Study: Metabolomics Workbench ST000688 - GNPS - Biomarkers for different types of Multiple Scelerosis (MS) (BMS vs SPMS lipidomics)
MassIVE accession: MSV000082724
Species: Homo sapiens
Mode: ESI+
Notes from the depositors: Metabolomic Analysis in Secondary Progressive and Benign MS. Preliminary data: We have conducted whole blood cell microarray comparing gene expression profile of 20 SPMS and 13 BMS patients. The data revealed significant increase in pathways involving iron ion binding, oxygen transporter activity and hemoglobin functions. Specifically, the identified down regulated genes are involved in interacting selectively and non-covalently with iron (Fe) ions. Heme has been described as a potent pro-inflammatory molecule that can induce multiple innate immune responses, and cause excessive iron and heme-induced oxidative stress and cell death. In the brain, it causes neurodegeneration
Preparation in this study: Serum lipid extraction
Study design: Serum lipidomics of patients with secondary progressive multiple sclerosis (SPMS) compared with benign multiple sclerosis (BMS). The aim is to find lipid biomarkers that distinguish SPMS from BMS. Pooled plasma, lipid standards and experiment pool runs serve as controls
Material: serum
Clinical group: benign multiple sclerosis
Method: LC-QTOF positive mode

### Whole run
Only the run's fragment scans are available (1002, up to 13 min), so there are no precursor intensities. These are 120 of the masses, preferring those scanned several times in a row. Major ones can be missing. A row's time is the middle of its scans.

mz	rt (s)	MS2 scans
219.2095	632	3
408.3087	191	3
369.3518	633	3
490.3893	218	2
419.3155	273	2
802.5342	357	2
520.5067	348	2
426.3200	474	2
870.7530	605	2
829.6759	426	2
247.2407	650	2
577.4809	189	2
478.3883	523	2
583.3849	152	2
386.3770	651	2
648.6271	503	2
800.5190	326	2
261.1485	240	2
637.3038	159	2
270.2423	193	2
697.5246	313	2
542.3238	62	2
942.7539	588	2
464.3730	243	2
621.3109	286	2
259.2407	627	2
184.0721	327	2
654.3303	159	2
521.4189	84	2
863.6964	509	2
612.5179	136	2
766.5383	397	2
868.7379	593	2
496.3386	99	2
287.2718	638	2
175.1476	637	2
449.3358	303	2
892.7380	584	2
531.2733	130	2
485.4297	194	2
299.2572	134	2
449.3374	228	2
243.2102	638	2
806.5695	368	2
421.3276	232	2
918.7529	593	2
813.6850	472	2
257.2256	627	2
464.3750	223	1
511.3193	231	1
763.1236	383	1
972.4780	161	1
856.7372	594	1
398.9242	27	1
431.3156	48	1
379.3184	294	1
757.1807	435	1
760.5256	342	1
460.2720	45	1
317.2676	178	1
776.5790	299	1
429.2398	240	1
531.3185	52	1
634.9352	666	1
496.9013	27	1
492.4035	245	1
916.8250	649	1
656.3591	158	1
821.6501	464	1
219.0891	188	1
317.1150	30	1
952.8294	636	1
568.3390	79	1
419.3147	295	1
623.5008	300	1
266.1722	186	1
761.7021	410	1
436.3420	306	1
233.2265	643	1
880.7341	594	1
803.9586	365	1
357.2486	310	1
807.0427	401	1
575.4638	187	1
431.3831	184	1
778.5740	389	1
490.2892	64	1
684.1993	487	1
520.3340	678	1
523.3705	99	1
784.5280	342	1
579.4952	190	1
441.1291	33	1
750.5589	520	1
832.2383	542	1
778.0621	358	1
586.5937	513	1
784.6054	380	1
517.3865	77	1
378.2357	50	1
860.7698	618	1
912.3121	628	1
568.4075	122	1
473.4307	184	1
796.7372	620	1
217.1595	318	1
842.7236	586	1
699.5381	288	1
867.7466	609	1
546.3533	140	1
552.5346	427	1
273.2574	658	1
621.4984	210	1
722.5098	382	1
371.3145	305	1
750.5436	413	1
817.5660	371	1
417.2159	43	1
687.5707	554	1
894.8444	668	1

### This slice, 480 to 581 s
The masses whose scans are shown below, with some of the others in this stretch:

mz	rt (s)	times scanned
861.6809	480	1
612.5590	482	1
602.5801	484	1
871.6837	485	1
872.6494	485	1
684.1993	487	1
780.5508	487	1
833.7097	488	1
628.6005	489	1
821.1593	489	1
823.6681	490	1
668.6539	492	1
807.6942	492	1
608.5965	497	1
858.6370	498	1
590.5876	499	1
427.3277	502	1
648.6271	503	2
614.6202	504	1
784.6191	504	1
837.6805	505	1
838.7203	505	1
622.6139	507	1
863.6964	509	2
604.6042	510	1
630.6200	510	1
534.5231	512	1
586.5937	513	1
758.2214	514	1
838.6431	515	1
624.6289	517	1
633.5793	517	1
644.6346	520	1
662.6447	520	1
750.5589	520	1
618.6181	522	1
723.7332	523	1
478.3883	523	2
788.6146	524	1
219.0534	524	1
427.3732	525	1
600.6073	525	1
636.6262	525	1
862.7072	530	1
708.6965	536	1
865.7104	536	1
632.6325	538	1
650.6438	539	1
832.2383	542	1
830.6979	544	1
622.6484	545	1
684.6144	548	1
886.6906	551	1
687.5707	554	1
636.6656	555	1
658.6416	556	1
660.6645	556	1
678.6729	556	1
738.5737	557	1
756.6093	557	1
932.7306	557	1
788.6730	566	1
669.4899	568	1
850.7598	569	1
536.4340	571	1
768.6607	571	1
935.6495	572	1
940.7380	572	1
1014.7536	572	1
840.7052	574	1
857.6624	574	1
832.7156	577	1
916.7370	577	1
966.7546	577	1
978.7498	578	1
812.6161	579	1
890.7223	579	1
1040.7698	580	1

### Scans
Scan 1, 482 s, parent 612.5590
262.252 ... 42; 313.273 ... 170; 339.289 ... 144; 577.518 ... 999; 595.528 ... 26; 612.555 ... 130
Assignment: Likely formula C37H70O5 ([M+NH4]+, ion C37H74NO5+). Likely class: Glycerolipids.
Peak assignments: m/z 612.555 precursor; m/z 577.518 C37H69O4+; m/z 339.289 C21H39O3+; m/z 313.273 C19H37O3+; m/z 262.252 C18H32N+

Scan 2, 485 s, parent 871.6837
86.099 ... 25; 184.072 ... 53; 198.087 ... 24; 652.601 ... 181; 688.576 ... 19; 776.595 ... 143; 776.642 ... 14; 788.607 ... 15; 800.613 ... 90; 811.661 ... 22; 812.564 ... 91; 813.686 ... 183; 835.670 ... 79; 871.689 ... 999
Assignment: Tentative composition C49H96N2O8P+.
Peak assignments: m/z 871.689 precursor; m/z 835.670 C49H92N2O6P+; m/z 813.686 C47H94N2O6P+; m/z 811.661 C48H92O7P+; m/z 800.613 C45H87NO8P+; m/z 776.595 C46H83NO6P+; m/z 184.072 C5H15NO4P+

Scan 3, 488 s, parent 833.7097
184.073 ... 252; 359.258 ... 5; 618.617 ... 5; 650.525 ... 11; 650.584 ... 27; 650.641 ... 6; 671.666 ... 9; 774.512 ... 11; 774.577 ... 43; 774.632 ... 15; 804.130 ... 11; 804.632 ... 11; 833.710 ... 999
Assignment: Likely formula C47H97N2O7P ([M+H]+, ion C47H98N2O7P+).
Peak assignments: m/z 833.710 precursor; m/z 774.632 C44H89NO7P+; m/z 650.584 C37H81NO5P+; m/z 184.073 C5H15NO4P+

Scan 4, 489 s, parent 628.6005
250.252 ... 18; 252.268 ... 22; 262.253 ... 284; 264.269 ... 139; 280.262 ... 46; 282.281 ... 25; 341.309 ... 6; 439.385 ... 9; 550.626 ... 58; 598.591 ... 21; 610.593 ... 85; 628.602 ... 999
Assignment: ceramide; Cer 42:3;O2; C42H79NO3; [M+H-H2O]+.
Peak assignments: m/z 628.602 precursor; m/z 610.593 C42H76NO+; m/z 598.591 C41H76NO+; m/z 282.281 C18H36NO+; m/z 280.262 C18H34NO+; m/z 264.269 C18H34N+; m/z 262.253 C18H32N+; m/z 252.268 C17H34N+; m/z 250.252 C17H32N+

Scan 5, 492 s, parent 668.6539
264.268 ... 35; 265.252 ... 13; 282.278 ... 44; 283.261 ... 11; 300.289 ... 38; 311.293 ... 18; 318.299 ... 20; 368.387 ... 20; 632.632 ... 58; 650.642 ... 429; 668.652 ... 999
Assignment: Tentatively the lipid Cer 42:0;O3 (C42H85NO4, [M+H]+).
Peak assignments: m/z 668.652 precursor; m/z 650.642 C42H84NO3+; m/z 632.632 C42H82NO2+; m/z 368.387 C24H50NO+; m/z 318.299 C18H40NO3+; m/z 311.293 C20H39O2+; m/z 300.289 C18H38NO2+; m/z 282.278 C18H36NO+; m/z 264.268 C18H34N+

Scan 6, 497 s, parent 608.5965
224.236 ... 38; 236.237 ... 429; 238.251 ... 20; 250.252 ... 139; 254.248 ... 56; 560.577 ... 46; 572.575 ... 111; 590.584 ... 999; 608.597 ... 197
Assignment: Tentatively the lipid Cer 39:1;O2 (C39H77NO3, [M+H]+).
Peak assignments: m/z 608.597 precursor; m/z 590.584 C39H76NO2+; m/z 572.575 C39H74NO+; m/z 560.577 C38H74NO+; m/z 254.248 C16H32NO+; m/z 250.252 C17H32N+; m/z 236.237 C16H30N+

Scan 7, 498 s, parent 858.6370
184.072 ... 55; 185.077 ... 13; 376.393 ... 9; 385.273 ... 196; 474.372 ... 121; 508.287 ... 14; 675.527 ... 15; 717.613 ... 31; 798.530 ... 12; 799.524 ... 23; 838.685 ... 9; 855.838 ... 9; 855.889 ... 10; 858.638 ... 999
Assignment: Ion formula C51H89NO7P+; adduct and structure open. Likely class: Glycerophospholipids.
Peak assignments: m/z 858.638 precursor; m/z 376.393 C26H50N+; m/z 184.072 C5H15NO4P+

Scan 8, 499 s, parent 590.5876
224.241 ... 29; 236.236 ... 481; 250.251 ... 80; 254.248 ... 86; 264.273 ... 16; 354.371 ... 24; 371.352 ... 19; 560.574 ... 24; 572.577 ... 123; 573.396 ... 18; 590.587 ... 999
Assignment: Appears at about the same time as scan 6, and together they fit one molecule, C39H77NO3, as [M+H]+ there and [M+H-H2O]+ here. The ion is then C39H76NO2+.
Peak assignments: m/z 590.587 precursor; m/z 572.577 C39H74NO+; m/z 560.574 C38H74NO+; m/z 354.371 C23H48NO+; m/z 254.248 C16H32NO+; m/z 236.236 C16H30N+

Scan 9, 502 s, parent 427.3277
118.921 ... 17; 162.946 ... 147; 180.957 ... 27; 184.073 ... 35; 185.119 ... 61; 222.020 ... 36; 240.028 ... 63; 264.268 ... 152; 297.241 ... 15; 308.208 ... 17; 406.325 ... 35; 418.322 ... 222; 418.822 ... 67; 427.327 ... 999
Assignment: Unknown.

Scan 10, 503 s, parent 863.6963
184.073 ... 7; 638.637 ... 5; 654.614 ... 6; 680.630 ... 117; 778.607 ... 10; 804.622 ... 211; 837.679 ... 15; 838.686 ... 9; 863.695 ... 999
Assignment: Likely formula C49H97N2O6P ([M+Na]+, ion C49H97N2NaO6P+). Likely class: Sphingolipids.
Peak assignments: m/z 863.695 precursor; m/z 804.622 C46H88NNaO6P+; m/z 778.607 C44H86NNaO6P+

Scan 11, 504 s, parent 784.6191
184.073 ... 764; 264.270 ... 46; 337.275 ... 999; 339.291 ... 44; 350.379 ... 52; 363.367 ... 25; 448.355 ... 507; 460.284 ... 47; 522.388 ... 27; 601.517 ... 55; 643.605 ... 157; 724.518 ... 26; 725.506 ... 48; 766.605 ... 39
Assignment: Ion formula C45H87NO7P+; adduct and structure open. Likely class: Glycerophospholipids.
Peak assignments: m/z 643.605 C43H79O3+; m/z 601.517 C39H69O4+; m/z 460.284 C23H43NO6P+; m/z 448.355 C24H51NO4P+; m/z 350.379 C24H48N+; m/z 337.275 C21H37O3+; m/z 264.270 C18H34N+; m/z 184.073 C5H15NO4P+

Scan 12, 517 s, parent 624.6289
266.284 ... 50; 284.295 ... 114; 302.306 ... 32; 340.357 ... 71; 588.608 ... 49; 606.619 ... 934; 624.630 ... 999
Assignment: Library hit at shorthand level: Cer 40:0;O2 | C40H81NO3 | [M+H]+.
Peak assignments: m/z 624.630 precursor; m/z 606.619 C40H80NO2+; m/z 588.608 C40H78NO+; m/z 340.357 C22H46NO+; m/z 302.306 C18H40NO2+; m/z 284.295 C18H38NO+; m/z 266.284 C18H36N+

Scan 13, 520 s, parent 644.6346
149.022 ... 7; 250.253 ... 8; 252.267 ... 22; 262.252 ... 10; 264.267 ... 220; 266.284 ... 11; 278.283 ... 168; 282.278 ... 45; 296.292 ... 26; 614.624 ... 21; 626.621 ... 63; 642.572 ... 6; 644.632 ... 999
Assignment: Ion formula C43H82NO2+; adduct and structure open. Likely class: Sphingolipids.
Peak assignments: m/z 644.632 precursor; m/z 626.621 C43H80NO+; m/z 614.624 C42H80NO+; m/z 282.278 C18H36NO+; m/z 278.283 C19H36N+; m/z 266.284 C18H36N+; m/z 264.267 C18H34N+; m/z 262.252 C18H32N+; m/z 252.267 C17H34N+

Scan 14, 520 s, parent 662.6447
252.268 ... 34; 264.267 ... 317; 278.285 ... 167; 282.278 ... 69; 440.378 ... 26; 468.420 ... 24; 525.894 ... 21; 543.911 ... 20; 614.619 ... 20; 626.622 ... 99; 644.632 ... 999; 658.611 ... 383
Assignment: Cer 43:2;O2, C43H83NO3, [M+H]+; ceramide by its class-specific fragments.
Peak assignments: m/z 644.632 C43H82NO2+; m/z 626.622 C43H80NO+; m/z 282.278 C18H36NO+; m/z 278.285 C19H36N+; m/z 264.267 C18H34N+

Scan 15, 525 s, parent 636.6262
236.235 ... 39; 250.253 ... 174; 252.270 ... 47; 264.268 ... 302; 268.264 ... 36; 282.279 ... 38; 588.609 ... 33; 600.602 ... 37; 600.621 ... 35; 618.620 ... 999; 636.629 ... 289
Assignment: [M+H]+ of Cer 41:1;O2, C41H81NO3 (rule-based lipid annotation). Only the total of carbons and double bonds is known.
Peak assignments: m/z 636.629 precursor; m/z 618.620 C41H80NO2+; m/z 264.268 C18H34N+; m/z 252.270 C17H34N+; m/z 250.253 C17H32N+

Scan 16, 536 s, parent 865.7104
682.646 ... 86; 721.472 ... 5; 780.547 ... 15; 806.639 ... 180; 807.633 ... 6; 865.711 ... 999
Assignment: [M+Na]+ of SM 44:1;O2, C49H99N2O6P.
Peak assignments: m/z 865.711 precursor; m/z 806.639 C46H90NNaO6P+

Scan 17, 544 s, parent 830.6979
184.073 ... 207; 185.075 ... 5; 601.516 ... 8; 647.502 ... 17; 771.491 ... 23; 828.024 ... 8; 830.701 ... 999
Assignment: Level 3: PC O-40:1 | C48H96NO7P | [M+H]+.
Peak assignments: m/z 830.701 precursor; m/z 647.502 C36H72O7P+; m/z 184.073 C5H15NO4P+

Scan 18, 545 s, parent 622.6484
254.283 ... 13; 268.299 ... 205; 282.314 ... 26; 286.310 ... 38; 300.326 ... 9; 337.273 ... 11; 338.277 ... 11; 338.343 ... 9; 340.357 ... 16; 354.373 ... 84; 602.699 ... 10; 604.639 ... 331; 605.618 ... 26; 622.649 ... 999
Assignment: Likely formula C41H83NO2 ([M+H]+, ion C41H84NO2+).
Chance of each structure for C41H83NO2 [M+H]+: CCCCCCCCCCCCCCCCCCCCCCC(=O)NC(C)C(O)CCCCCCCCCCCCCCC (in silico) (19%); other (81%)
Peak assignments: m/z 622.649 precursor; m/z 604.639 C41H82NO+; m/z 354.373 C23H48NO+; m/z 340.357 C22H46NO+; m/z 286.310 C18H40NO+; m/z 282.314 C19H40N+; m/z 268.299 C18H38N+

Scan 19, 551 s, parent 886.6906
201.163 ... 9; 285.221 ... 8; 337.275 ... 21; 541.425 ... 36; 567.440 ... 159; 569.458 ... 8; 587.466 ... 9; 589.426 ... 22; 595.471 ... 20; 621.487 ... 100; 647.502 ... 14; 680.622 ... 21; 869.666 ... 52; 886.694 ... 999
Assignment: [M+NH4]+ of TG 54:11, C57H88O6 (rule-based lipid annotation).
Peak assignments: m/z 886.694 precursor; m/z 869.666 C57H89O6+; m/z 680.622 C42H82NO5+; m/z 647.502 C43H67O4+; m/z 621.487 C41H65O4+; m/z 595.471 C39H63O4+; m/z 589.426 C39H57O4+; m/z 587.466 C37H63O5+; m/z 569.458 C37H61O4+; m/z 567.440 C37H59O4+; m/z 541.425 C35H57O4+; m/z 337.275 C21H37O3+; m/z 285.221 C20H29O+; m/z 201.163 C15H21+

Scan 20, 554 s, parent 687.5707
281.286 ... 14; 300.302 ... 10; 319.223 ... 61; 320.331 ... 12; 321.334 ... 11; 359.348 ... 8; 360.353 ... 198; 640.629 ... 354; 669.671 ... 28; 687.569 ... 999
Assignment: Tentative composition C47H75O3+. Another ion of the same compound would help confirm this.

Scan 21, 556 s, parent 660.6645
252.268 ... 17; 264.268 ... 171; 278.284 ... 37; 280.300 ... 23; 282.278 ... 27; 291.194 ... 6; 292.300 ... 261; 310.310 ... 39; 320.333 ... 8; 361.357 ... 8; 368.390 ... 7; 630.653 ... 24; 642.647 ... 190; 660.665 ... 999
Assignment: Ion formula C44H86NO2+; adduct and structure open. Likely class: Sphingolipids.
Peak assignments: m/z 660.665 precursor; m/z 630.653 C43H84NO+; m/z 310.310 C20H40NO+; m/z 292.300 C20H38N+; m/z 282.278 C18H36NO+; m/z 280.300 C19H38N+; m/z 278.284 C19H36N+; m/z 264.268 C18H34N+; m/z 252.268 C17H34N+

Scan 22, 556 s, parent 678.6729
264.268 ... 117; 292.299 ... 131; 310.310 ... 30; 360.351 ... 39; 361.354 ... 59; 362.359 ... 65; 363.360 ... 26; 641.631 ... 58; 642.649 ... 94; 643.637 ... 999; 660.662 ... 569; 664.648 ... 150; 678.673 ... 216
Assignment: Tentatively the lipid Cer 44:1;O2 (C44H87NO3, [M+H]+).
Peak assignments: m/z 678.673 precursor; m/z 660.662 C44H86NO2+; m/z 643.637 C44H83O2+; m/z 292.299 C20H38N+; m/z 264.268 C18H34N+

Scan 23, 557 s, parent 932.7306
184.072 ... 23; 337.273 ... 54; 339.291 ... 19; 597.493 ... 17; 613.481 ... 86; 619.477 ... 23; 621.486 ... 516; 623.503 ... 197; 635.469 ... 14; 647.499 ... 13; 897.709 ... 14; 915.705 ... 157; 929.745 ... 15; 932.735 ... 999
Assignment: Tentative composition C59H98NO7+.
Peak assignments: m/z 932.735 precursor; m/z 915.705 C59H95O7+; m/z 623.503 C41H67O4+; m/z 621.486 C41H65O4+; m/z 613.481 C39H65O5+; m/z 337.273 C21H37O3+

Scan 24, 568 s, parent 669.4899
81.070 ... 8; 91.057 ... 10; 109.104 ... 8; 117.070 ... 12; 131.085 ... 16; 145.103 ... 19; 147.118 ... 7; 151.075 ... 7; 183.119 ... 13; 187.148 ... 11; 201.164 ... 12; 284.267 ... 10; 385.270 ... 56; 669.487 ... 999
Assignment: Small ions: 131.085 C10H11+, 117.070 C9H9+, 81.070 C6H9+.

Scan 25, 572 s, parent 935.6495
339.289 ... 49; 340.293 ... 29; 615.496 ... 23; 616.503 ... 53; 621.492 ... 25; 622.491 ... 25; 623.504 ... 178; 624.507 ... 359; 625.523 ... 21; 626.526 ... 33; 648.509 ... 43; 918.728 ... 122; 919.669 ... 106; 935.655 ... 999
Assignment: Tentative composition C59H92KO6+.
Peak assignments: m/z 935.655 precursor; m/z 625.523 C41H69O4+; m/z 339.289 C21H39O3+

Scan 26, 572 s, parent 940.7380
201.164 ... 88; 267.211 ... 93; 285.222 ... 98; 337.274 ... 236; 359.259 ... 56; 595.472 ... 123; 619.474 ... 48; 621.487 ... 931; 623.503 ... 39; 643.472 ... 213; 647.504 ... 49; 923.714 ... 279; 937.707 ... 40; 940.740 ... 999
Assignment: [M+NH4]+ of TG 58:12, C61H94O6 (rule-based lipid annotation). Only the total of carbons and double bonds is known.
Peak assignments: m/z 940.740 precursor; m/z 923.714 C61H95O6+; m/z 647.504 C43H67O4+; m/z 643.472 C43H63O4+; m/z 623.503 C41H67O4+; m/z 621.487 C41H65O4+; m/z 619.474 C41H63O4+; m/z 595.472 C39H63O4+; m/z 359.259 C23H35O3+; m/z 337.274 C21H37O3+; m/z 285.222 C20H29O+; m/z 267.211 C20H27+; m/z 201.164 C15H21+

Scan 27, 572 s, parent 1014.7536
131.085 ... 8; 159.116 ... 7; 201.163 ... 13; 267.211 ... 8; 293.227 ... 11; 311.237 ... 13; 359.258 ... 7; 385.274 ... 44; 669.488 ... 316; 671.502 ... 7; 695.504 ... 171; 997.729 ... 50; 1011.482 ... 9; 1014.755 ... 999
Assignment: Tentative composition C67H100NO6+.
Peak assignments: m/z 1014.755 precursor; m/z 997.729 C67H97O6+; m/z 695.504 C47H67O4+; m/z 669.488 C45H65O4+; m/z 385.274 C25H37O3+; m/z 311.237 C22H31O+; m/z 201.163 C15H21+

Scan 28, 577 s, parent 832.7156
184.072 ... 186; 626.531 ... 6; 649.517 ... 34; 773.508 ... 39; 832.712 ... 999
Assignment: Likely formula C48H98NO7P ([M+H]+, ion C48H99NO7P+). Likely class: Glycerophospholipids.
Peak assignments: m/z 832.712 precursor; m/z 649.517 C36H74O7P+; m/z 184.072 C5H15NO4P+

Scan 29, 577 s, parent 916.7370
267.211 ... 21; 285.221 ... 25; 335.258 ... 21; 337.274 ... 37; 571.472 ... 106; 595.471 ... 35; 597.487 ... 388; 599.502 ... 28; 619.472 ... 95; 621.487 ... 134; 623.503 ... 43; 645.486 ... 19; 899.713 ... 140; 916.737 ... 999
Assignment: triacylglycerol; TG 56:10; C59H94O6; [M+NH4]+.
Peak assignments: m/z 916.737 precursor; m/z 899.713 C59H95O6+; m/z 645.486 C43H65O4+; m/z 623.503 C41H67O4+; m/z 621.487 C41H65O4+; m/z 619.472 C41H63O4+; m/z 599.502 C39H67O4+; m/z 597.487 C39H65O4+; m/z 595.471 C39H63O4+; m/z 571.472 C37H63O4+; m/z 337.274 C21H37O3+; m/z 335.258 C21H35O3+; m/z 285.221 C20H29O+; m/z 267.211 C20H27+

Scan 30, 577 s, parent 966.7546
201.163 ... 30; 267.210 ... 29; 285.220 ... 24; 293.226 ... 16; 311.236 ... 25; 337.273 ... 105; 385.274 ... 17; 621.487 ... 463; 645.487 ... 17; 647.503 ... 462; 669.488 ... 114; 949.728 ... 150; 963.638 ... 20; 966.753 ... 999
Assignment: Lipid: TG 60:13 (C63H96O6, [M+NH4]+).
Peak assignments: m/z 966.753 precursor; m/z 949.728 C63H97O6+; m/z 669.488 C45H65O4+; m/z 647.503 C43H67O4+; m/z 621.487 C41H65O4+; m/z 337.273 C21H37O3+; m/z 311.236 C22H31O+; m/z 285.220 C20H29O+; m/z 267.210 C20H27+; m/z 201.163 C15H21+

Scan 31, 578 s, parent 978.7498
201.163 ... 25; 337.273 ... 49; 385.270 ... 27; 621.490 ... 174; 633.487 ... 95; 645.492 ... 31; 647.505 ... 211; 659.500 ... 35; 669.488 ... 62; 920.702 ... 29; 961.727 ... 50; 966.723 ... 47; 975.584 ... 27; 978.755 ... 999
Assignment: Level 3: TG 61:14 | C64H96O6 | [M+NH4]+. Sum composition; the individual chains are not resolved.
Peak assignments: m/z 978.755 precursor; m/z 961.727 C64H97O6+; m/z 669.488 C45H65O4+; m/z 659.500 C44H67O4+; m/z 647.505 C43H67O4+; m/z 633.487 C42H65O4+; m/z 621.490 C41H65O4+; m/z 337.273 C21H37O3+; m/z 201.163 C15H21+

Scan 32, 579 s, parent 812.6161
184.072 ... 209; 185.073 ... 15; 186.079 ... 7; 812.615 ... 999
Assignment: Ion formula C46H87NO8P+; adduct and structure open. Likely class: Glycerophospholipids.
Peak assignments: m/z 812.615 precursor

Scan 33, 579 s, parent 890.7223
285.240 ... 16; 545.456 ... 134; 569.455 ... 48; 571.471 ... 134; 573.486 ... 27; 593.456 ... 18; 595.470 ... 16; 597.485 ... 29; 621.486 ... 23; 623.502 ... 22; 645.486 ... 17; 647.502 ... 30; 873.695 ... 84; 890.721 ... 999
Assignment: triacylglycerol; TG 54:9; C57H92O6; [M+NH4]+.
Peak assignments: m/z 890.721 precursor; m/z 873.695 C57H93O6+; m/z 647.502 C43H67O4+; m/z 645.486 C43H65O4+; m/z 623.502 C41H67O4+; m/z 621.486 C41H65O4+; m/z 597.485 C39H65O4+; m/z 595.470 C39H63O4+; m/z 593.456 C39H61O4+; m/z 573.486 C37H65O4+; m/z 571.471 C37H63O4+; m/z 569.455 C37H61O4+; m/z 545.456 C35H61O4+; m/z 285.240 C17H33O3+

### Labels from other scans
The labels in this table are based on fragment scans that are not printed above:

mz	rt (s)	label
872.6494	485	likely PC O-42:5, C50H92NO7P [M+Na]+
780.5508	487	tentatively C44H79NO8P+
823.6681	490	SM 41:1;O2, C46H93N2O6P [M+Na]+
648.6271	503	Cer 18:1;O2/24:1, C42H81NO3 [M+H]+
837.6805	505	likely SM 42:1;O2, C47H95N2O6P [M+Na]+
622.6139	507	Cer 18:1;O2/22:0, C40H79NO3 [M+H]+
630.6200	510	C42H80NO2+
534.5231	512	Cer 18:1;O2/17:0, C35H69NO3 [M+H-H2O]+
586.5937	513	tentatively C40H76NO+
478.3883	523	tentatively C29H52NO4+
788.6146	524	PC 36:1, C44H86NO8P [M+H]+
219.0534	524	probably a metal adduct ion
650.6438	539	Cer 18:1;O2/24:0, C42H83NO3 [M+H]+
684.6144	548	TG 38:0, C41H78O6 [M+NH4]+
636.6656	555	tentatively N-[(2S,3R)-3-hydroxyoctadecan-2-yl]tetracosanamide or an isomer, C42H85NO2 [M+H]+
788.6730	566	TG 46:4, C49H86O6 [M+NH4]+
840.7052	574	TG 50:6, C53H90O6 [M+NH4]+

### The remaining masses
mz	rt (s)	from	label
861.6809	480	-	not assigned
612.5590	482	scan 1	probably C37H70O5 [M+NH4]+
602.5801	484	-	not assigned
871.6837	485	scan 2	tentatively C49H96N2O8P+
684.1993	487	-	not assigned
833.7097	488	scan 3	probably C47H97N2O7P [M+H]+
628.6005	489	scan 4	Cer 42:3;O2, C42H79NO3 [M+H-H2O]+
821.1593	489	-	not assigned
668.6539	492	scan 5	tentatively Cer 42:0;O3, C42H85NO4 [M+H]+
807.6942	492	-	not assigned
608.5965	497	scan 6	tentatively Cer 39:1;O2, C39H77NO3 [M+H]+
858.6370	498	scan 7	C51H89NO7P+
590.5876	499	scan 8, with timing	probably [M+H-H2O]+ of the molecule that gives 608.5965 (tentatively Cer 39:1;O2)
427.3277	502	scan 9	not assigned
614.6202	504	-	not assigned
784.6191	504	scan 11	C45H87NO7P+
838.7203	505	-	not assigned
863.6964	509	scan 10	probably C49H97N2O6P [M+Na]+
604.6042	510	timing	probably [M+H-H2O]+ of the molecule that gives 622.6139 (Cer 18:1;O2/22:0)
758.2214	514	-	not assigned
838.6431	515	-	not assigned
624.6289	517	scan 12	putatively Cer 40:0;O2, C40H81NO3 [M+H]+
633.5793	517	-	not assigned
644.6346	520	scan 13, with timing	probably [M+H-H2O]+ of the molecule that gives 662.6447 (Cer 43:2;O2)
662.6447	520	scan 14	Cer 43:2;O2, C43H83NO3 [M+H]+
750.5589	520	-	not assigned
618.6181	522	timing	probably [M+H-H2O]+ of the molecule that gives 636.6262 (Cer 41:1;O2)
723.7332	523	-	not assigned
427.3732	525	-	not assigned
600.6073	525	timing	probably [M+H-2H2O]+ of the molecule that gives 636.6262 (Cer 41:1;O2)
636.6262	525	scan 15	Cer 41:1;O2, C41H81NO3 [M+H]+
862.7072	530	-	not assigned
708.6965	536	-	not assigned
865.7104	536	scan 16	SM 44:1;O2, C49H99N2O6P [M+Na]+
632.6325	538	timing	probably [M+H-H2O]+ of the molecule that gives 650.6438 (Cer 18:1;O2/24:0)
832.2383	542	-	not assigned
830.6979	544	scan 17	PC O-40:1, C48H96NO7P [M+H]+
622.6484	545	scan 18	probably C41H83NO2 [M+H]+
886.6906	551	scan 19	TG 54:11, C57H88O6 [M+NH4]+
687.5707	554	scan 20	tentatively C47H75O3+
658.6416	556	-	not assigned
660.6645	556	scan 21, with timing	probably [M+H-H2O]+ of the molecule that gives 678.6729 (tentatively Cer 44:1;O2)
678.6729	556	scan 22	tentatively Cer 44:1;O2, C44H87NO3 [M+H]+
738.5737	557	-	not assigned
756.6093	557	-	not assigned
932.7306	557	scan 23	tentatively C59H98NO7+
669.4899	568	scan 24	not assigned
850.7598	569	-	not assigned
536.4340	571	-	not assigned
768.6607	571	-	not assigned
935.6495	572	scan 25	tentatively C59H92KO6+
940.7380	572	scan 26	TG 58:12, C61H94O6 [M+NH4]+
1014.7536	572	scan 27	tentatively C67H100NO6+
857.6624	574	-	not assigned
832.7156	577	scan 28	probably C48H98NO7P [M+H]+
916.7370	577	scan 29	TG 56:10, C59H94O6 [M+NH4]+
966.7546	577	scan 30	TG 60:13, C63H96O6 [M+NH4]+
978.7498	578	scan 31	TG 61:14, C64H96O6 [M+NH4]+
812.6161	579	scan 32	C46H87NO8P+
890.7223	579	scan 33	TG 54:9, C57H92O6 [M+NH4]+
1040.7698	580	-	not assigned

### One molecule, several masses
- At 497 s, 2 masses probably come from one molecule, tentatively Cer 39:1;O2 (C39H77NO3): 608.5965 [M+H]+ and 590.5876 [M+H-H2O]+.
- At 507 s, 2 masses probably come from one molecule, Cer 18:1;O2/22:0 (C40H79NO3): 622.6139 [M+H]+ and 604.6042 [M+H-H2O]+.
- At 520 s, 2 masses probably come from one molecule, Cer 43:2;O2 (C43H83NO3): 662.6447 [M+H]+ and 644.6346 [M+H-H2O]+.
- At 525 s, 3 masses probably come from one molecule, Cer 41:1;O2 (C41H81NO3): 636.6262 [M+H]+, 618.6181 [M+H-H2O]+ and 600.6073 [M+H-2H2O]+.
- At 539 s, 2 masses probably come from one molecule, Cer 18:1;O2/24:0 (C42H83NO3): 650.6438 [M+H]+ and 632.6325 [M+H-H2O]+.
- At 556 s, 2 masses probably come from one molecule, tentatively Cer 44:1;O2 (C44H87NO3): 678.6729 [M+H]+ and 660.6645 [M+H-H2O]+.